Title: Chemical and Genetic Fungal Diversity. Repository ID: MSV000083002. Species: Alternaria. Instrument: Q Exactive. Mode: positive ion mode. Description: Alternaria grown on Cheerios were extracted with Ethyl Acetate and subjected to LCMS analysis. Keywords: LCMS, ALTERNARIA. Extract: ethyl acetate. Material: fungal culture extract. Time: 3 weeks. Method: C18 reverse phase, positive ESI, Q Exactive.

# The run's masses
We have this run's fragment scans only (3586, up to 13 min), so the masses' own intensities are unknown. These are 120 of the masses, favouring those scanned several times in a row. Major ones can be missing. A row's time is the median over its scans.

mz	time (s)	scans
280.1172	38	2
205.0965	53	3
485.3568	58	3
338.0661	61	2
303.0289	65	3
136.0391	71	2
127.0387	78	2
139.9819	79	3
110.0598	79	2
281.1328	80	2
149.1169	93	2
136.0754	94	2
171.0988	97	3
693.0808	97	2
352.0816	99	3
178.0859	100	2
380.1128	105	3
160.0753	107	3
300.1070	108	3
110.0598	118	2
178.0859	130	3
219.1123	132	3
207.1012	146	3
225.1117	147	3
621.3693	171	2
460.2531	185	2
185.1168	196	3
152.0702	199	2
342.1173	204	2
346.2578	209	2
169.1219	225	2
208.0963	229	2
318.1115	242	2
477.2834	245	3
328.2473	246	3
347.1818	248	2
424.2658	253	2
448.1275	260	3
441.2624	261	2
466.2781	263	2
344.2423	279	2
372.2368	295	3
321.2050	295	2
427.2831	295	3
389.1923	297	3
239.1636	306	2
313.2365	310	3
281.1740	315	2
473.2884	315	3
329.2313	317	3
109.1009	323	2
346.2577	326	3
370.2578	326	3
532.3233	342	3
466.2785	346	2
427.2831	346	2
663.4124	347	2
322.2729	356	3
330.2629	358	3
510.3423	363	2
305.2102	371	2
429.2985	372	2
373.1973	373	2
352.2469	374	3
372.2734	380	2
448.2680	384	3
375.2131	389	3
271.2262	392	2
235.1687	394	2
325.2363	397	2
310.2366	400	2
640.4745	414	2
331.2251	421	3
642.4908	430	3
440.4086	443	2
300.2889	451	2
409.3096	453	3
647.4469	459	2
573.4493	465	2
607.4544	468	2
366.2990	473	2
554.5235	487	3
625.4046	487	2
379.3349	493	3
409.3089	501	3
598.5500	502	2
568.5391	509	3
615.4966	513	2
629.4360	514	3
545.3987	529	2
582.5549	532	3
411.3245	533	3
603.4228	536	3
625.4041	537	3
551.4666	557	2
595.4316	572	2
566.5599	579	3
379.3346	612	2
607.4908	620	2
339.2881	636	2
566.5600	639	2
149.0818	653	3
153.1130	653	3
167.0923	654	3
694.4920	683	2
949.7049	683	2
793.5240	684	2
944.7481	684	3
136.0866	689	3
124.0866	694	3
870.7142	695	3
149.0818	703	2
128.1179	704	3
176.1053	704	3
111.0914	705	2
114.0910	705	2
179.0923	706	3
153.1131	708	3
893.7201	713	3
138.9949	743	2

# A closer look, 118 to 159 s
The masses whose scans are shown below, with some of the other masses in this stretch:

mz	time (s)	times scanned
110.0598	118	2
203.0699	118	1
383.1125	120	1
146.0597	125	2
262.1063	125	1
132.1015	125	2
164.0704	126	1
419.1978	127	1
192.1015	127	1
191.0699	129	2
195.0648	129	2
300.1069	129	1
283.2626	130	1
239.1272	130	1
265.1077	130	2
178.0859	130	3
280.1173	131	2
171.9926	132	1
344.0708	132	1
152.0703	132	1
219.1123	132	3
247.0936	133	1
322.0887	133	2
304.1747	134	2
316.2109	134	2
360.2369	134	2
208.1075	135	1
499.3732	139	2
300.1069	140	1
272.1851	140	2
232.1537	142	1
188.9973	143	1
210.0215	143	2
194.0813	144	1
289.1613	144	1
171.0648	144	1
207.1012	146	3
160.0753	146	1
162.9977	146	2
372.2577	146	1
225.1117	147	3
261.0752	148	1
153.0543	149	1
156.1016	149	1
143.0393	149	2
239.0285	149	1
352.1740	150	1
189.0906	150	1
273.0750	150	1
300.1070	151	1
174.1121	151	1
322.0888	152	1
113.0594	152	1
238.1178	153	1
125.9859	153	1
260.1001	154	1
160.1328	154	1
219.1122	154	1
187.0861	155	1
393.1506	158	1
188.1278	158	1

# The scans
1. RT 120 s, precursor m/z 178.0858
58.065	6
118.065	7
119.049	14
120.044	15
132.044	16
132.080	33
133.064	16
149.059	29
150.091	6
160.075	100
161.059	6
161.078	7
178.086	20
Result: Composition C10H12NO2+; not identified further. Estimated probability 1.00.
Ranked candidates for C10H11NO2 [M+H]+:
5-Hydroxytryptophol, OCCc1c[nH]c2ccc(O)cc12: 11%
2-(1H-indol-3-yl)ethane-1,1-diol, OC(O)Cc1c[nH]c2ccccc12: 4%
other: 85%

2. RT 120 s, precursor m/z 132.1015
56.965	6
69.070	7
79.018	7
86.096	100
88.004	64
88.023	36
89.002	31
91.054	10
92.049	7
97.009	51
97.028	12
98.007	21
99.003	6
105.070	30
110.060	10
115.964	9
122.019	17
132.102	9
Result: Precursor loses CH2O2 to 86.096. Fragment formulas: 86.096 C5H12N+, 69.070 C5H9+. C6H14NO2+; most likely C6H13NO2 as [M+H]+. No structure assigned. Some main peaks are unassigned, so the spectrum may be mixed.

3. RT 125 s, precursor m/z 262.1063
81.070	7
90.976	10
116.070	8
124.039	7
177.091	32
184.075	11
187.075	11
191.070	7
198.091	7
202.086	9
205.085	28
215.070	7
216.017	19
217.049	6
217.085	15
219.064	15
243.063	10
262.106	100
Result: Precursor loses CH3NO to 217.085, C2H4O2 to 202.086, CH2O2 + H2O to 198.091, C2H5NO2 to 187.075. By mass alone: 124.039 C6H6NO2+, 116.070 C5H10NO2+, 81.070 C6H9+. No confident formula. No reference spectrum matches.

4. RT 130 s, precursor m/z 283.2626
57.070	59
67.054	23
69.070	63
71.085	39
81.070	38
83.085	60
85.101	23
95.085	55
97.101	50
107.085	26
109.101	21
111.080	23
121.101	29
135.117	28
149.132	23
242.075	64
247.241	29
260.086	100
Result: Precursor loses 2 H2O to 247.241. Assigned product ions: 97.101 C7H13+, 95.085 C7H11+, 83.085 C6H11+, 71.085 C5H11+, 69.070 C5H9+, 57.070 C4H9+. Composition C18H35O2+; not identified further. Estimated probability 1.00.

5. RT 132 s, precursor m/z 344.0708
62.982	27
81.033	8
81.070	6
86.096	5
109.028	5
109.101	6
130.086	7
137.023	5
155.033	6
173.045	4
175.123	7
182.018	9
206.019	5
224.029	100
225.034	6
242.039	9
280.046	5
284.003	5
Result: By mass alone: 155.033 C7H7O4+, 130.086 C6H12NO2+, 109.101 C8H13+, 81.070 C6H9+, 81.033 C5H5O+. No confident formula. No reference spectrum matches.

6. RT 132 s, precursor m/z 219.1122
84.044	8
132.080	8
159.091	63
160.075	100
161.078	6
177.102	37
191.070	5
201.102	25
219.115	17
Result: Assigned ions: 201.102 C12H13N2O+, 177.102 C10H13N2O+, 160.075 C10H10NO+, 159.091 C10H11N2+, 132.080 C9H10N+, 84.044 C4H6NO+. C12H15N2O2+; most likely C12H14N2O2 as [M+H]+. No structure assigned. Estimated probability 0.84. Class: Indoles and derivatives.

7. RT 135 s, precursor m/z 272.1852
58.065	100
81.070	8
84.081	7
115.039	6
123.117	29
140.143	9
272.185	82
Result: Assigned product ions: 140.143 C9H18N+, 123.117 C9H15+, 58.065 C3H8N+. C14H26NO4+; most likely C14H25NO4 as [M+H]+. No structure assigned. Estimated probability 0.96. Class: Fatty Acyls.
Ranked candidates for C14H25NO4 [M+H]+:
COC(=O)CCC(=O)OC1CC(C)(C)NC(C)(C)C1: 25%
CC1(C)CC(OC(=O)CCCC(=O)O)CC(C)(C)N1: 23%
CC(CC(=O)OC1CC(C)(C)NC(C)(C)C1)C(=O)O: 4%
other: 48%

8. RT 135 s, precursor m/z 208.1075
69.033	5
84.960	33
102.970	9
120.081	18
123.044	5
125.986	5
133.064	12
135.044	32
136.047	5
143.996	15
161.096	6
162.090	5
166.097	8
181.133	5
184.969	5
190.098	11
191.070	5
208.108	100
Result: Precursor loses H2O to 190.098, C2H2O to 166.097. Best ion formula, uncertain: C10H14N3O2+. The call may need more than this one scan.

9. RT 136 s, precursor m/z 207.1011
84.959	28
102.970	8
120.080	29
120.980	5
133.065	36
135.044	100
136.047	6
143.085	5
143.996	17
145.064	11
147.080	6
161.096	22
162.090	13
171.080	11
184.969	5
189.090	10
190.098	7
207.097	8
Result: Precursor loses H2O to 189.090, 2 H2O to 171.080, CH2O2 to 161.096. Ranked ion formulas (unconfirmed): C12H15O3+ 0.89. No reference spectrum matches.

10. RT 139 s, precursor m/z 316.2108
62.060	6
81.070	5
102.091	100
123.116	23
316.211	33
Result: Assigned product ions: 123.116 C9H15+, 102.091 C5H12NO+, 81.070 C6H9+, 62.060 C2H8NO+. C16H30NO5+; most likely C16H29NO5 as [M+H]+. No structure assigned. Estimated probability 0.92.
Ranked candidates for C16H29NO5 [M+H]+:
COC(=O)CCC(=O)OCCN1C(C)(C)CC(O)CC1(C)C: 11%
CC1(C)CC(OC(=O)CCCC(=O)O)CC(C)(C)N1CCO (in silico): 3%
COC(=O)CCC(=O)OC1CC(C)(C)N(CCO)C(C)(C)C1 (in silico): 3%
other: 83%

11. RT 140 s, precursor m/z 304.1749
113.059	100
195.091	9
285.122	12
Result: C14H26NO6+; most likely C14H22O6 as [M+NH4]+. No structure assigned. This scan alone may not settle the call. Estimated probability 0.92.

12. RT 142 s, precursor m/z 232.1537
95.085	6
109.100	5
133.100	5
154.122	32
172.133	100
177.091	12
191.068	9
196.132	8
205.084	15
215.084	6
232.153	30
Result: Assigned ions: 196.132 C11H18NO2+, 172.133 C9H18NO2+, 154.122 C9H16NO+. Composition C11H22NO4+; not identified further. Estimated probability 1.00.

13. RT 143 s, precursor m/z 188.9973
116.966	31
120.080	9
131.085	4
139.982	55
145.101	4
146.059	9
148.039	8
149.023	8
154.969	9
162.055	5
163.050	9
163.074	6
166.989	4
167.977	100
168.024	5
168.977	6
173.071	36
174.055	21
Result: No confident formula. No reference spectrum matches.

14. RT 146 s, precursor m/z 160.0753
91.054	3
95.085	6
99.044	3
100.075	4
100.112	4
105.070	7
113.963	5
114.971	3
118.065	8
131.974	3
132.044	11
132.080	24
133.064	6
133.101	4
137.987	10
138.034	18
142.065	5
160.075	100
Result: Precursor loses HCN to 133.064, CO to 132.080, C2H4 to 132.044, C2H2O to 118.065. Assigned product ions: 132.080 C9H10N+, 132.044 C8H6NO+, 118.065 C8H8N+, 105.070 C8H9+. Composition C10H10NO+; not identified further.

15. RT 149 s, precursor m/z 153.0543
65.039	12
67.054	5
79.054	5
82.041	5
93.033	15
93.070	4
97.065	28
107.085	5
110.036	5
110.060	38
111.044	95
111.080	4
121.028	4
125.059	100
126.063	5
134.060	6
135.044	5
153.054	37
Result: Peaks explained: 125.059 C7H9O2+, 111.044 C6H7O2+, 97.065 C6H9O+, 93.033 C6H5O+. Composition C8H9O3+; not identified further. Estimated probability 1.00.

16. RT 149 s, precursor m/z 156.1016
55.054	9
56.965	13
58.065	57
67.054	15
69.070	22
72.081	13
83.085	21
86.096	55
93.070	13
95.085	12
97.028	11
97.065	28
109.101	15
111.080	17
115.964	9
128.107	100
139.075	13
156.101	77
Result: Precursor loses NH3 to 139.075, CO to 128.107, CH3NO to 111.080, C3H9N to 97.028. Fragments: 128.107 C7H14NO+, 58.065 C3H8N+. Tentatively Bemegride, CCC1(C)CC(=O)NC(=O)C1 or a related isomer (C8H13NO2, [M+H]+). Estimated probability 0.55.
Ranked candidates for C8H13NO2 [M+H]+:
Bemegride, CCC1(C)CC(=O)NC(=O)C1: 35%
3,3-diethylpyrrolidine-2,5-dione, CCC1(CC)CC(=O)NC1=O: 5%
other: 60%

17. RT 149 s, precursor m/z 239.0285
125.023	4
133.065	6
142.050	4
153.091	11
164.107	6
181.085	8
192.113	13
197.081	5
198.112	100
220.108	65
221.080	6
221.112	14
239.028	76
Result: No confident formula. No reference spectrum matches.

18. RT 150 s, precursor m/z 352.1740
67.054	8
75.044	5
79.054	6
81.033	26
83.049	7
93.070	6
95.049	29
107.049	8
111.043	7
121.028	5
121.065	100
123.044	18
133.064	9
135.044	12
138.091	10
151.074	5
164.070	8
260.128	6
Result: Assigned ions: 121.065 C8H9O+, 95.049 C6H7O+, 81.033 C5H5O+. C18H26NO6+; most likely C18H25NO6 as [M+H]+. No structure assigned. Estimated probability 0.92.
Ranked candidates for C18H25NO6 [M+H]+:
CC(O)C(O)C(O)C(O)C=CC=CC(=O)NCCc1ccc(O)cc1 (in silico): 21%
other: 79%

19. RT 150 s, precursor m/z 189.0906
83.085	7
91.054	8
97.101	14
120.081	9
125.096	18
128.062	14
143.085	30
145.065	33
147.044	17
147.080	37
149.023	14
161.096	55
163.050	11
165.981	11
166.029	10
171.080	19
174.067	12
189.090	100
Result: Fragment formulas: 161.096 C11H13O+, 147.080 C10H11O+, 145.065 C10H9O+. Precursor ion composition C12H13O2+; no structure assigned.

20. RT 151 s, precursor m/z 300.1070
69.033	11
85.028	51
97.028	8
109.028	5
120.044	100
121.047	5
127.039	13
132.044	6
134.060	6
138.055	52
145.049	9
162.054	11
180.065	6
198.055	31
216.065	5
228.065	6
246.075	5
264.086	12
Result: Peaks explained: 264.086 C13H14NO5+, 198.055 C12H8NO2+, 138.055 C7H8NO2+, 127.039 C6H7O3+, 120.044 C7H6NO+, 85.028 C4H5O2+. C13H18NO7+; most likely C13H17NO7 as [M+H]+. No structure assigned. Estimated probability 1.00.
Ranked candidates for C13H17NO7 [M+H]+:
O=C(O)c1ccccc1NC1OC(CO)C(O)C(O)C1O: 36%
anthraniloyl-O-glucose, Nc1ccccc1C(=O)OC1OC(CO)C(O)C(O)C1O: 5%
other: 59%

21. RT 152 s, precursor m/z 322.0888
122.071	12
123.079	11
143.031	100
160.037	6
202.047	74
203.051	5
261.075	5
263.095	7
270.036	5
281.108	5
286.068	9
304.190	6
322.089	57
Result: Appears at about the same time as scan 20, and together they fit one molecule, C13H17NO7, as [M+H]+ there and [M+Na]+ here. So this ion is probably C13H17NNaO7+.
Ranked candidates for C13H17NO7 [M+Na]+:
O=CC(Nc1ccc(C(=O)O)cc1)C(O)C(O)C(O)CO (in silico): 16%
N-(4-carboxyphenyl)hexopyranosylamine, O=C(O)c1ccc(NC2OC(CO)C(O)C(O)C2O)cc1: 6%
O=C(O)c1cccc(NC2OC(CO)C(O)C(O)C2O)c1: 5%
other: 73%

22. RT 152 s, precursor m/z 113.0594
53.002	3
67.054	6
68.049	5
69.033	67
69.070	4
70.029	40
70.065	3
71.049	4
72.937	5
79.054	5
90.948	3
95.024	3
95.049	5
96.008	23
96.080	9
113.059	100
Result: Assigned product ions: 69.033 C4H5O+, 67.054 C5H7+. Composition C6H9O2+; not identified further.

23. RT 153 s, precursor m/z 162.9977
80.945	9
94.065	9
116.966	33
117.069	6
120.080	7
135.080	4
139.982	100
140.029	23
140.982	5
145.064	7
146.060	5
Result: Likely inorganic or metal-containing ion. This scan alone may not settle the call. Estimated probability 0.78.

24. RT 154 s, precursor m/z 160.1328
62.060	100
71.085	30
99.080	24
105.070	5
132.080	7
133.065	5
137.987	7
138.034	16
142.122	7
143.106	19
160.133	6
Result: Fragment formulas: 143.106 C8H15O2+, 99.080 C6H11O+, 71.085 C5H11+, 62.060 C2H8NO+. Composition C8H18NO2+; not identified further. Estimated probability 1.00.

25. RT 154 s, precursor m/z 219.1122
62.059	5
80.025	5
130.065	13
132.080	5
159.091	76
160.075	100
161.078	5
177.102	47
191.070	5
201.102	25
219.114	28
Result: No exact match. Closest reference: C5:0 Serotonin, CCCCC(=O)NCCc1c[nH]c2ccc(O)cc12 ([M+H]+ 261.1598), shifted by -42.0470 (-C3H6). 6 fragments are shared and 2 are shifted. So [M+H]+ of C12H14N2O2. The formula is firmer than the structure.

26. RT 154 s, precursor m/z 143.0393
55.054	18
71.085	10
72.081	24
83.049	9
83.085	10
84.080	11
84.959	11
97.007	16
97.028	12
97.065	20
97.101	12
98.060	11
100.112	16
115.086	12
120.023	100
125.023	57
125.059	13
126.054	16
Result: By mass alone: 98.060 C5H8NO+, 97.065 C6H9O+, 83.049 C5H7O+. No confident formula. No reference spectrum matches.

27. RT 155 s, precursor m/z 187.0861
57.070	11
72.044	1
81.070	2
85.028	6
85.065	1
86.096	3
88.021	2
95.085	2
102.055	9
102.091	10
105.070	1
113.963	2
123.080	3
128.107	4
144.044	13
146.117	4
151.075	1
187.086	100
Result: Best ion formula, uncertain: C11H11N2O+. This ion alone may not settle the call.

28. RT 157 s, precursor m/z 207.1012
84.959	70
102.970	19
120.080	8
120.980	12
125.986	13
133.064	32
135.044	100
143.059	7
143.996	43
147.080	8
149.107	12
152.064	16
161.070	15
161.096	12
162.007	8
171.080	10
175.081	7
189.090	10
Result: Precursor loses 2 H2O to 171.080, CH2O2 to 161.096. Composition C12H15O3+; not identified further. This scan alone may not settle the call. Some main peaks are unassigned, so the spectrum may be mixed.

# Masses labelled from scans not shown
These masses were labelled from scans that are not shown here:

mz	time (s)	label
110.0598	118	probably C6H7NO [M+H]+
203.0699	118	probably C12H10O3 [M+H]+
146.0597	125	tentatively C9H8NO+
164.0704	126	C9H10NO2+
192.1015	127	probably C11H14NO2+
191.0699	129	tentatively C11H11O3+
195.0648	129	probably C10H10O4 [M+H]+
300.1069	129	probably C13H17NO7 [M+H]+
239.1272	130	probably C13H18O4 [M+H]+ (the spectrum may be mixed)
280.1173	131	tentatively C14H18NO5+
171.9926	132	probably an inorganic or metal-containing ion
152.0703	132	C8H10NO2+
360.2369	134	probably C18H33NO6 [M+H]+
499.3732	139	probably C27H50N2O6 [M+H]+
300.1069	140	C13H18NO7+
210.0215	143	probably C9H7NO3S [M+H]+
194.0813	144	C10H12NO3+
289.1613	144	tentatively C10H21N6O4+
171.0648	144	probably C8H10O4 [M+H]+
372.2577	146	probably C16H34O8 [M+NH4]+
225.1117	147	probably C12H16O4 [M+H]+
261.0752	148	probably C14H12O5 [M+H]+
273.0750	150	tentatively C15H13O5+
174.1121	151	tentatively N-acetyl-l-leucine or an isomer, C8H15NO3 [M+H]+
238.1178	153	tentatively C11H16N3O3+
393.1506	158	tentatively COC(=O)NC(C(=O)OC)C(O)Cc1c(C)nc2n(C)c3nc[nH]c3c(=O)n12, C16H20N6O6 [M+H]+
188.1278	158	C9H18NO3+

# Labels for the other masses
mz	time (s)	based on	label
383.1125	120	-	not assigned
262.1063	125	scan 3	not assigned
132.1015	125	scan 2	probably C6H13NO2 [M+H]+ (the spectrum may be mixed)
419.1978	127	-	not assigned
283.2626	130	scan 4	C18H35O2+
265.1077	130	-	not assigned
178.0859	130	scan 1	C10H12NO2+
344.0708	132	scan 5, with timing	probably [M+2Na-H]+ of the molecule that gives 300.1069 (C13H17NO7)
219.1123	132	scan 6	probably C12H14N2O2 [M+H]+
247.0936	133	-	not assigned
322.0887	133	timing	probably [M+Na]+ of the molecule that gives 300.1069 (C13H17NO7)
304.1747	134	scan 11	probably C14H22O6 [M+NH4]+
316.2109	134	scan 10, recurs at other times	probably C16H29NO5 [M+H]+ (perhaps background, or a peak's tail)
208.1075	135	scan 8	tentatively C10H14N3O2+
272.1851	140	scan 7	probably C14H25NO4 [M+H]+
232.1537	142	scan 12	C11H22NO4+
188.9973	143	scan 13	not assigned
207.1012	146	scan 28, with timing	probably [M+H-H2O]+ of the molecule that gives 225.1117 (C12H16O4)
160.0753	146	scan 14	probably C10H10NO+
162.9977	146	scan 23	probably an inorganic or metal-containing ion
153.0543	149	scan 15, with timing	probably [M+H-H2O]+ of the molecule that gives 171.0648 (C8H10O4)
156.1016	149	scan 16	tentatively Bemegride or an isomer, C8H13NO2 [M+H]+
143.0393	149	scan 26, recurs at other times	not assigned (perhaps background, or a peak's tail)
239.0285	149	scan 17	not assigned
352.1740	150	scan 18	probably C18H25NO6 [M+H]+
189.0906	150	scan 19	C12H13O2+
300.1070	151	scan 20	probably C13H17NO7 [M+H]+
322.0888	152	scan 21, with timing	probably [M+Na]+ of the molecule that gives 300.1070 (C13H17NO7)
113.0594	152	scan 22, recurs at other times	probably C6H9O2+ (perhaps background, or a peak's tail)
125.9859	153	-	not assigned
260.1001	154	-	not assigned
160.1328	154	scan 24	C8H18NO2+
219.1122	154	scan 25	probably C12H14N2O2 [M+H]+
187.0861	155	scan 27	tentatively C11H11N2O+

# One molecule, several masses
- At 129 s, 3 masses probably come from one molecule, C13H17NO7: 300.1069 [M+H]+, 322.0887 [M+Na]+ and 344.0708 [M+2Na-H]+.
- At 144 s, 2 masses probably come from one molecule, C8H10O4: 171.0648 [M+H]+ and 153.0543 [M+H-H2O]+.
- At 147 s, 2 masses probably come from one molecule, C12H16O4: 225.1117 [M+H]+ and 207.1012 [M+H-H2O]+.
- At 151 s, 2 masses probably come from one molecule, C13H17NO7: 300.1070 [M+H]+ and 322.0888 [M+Na]+.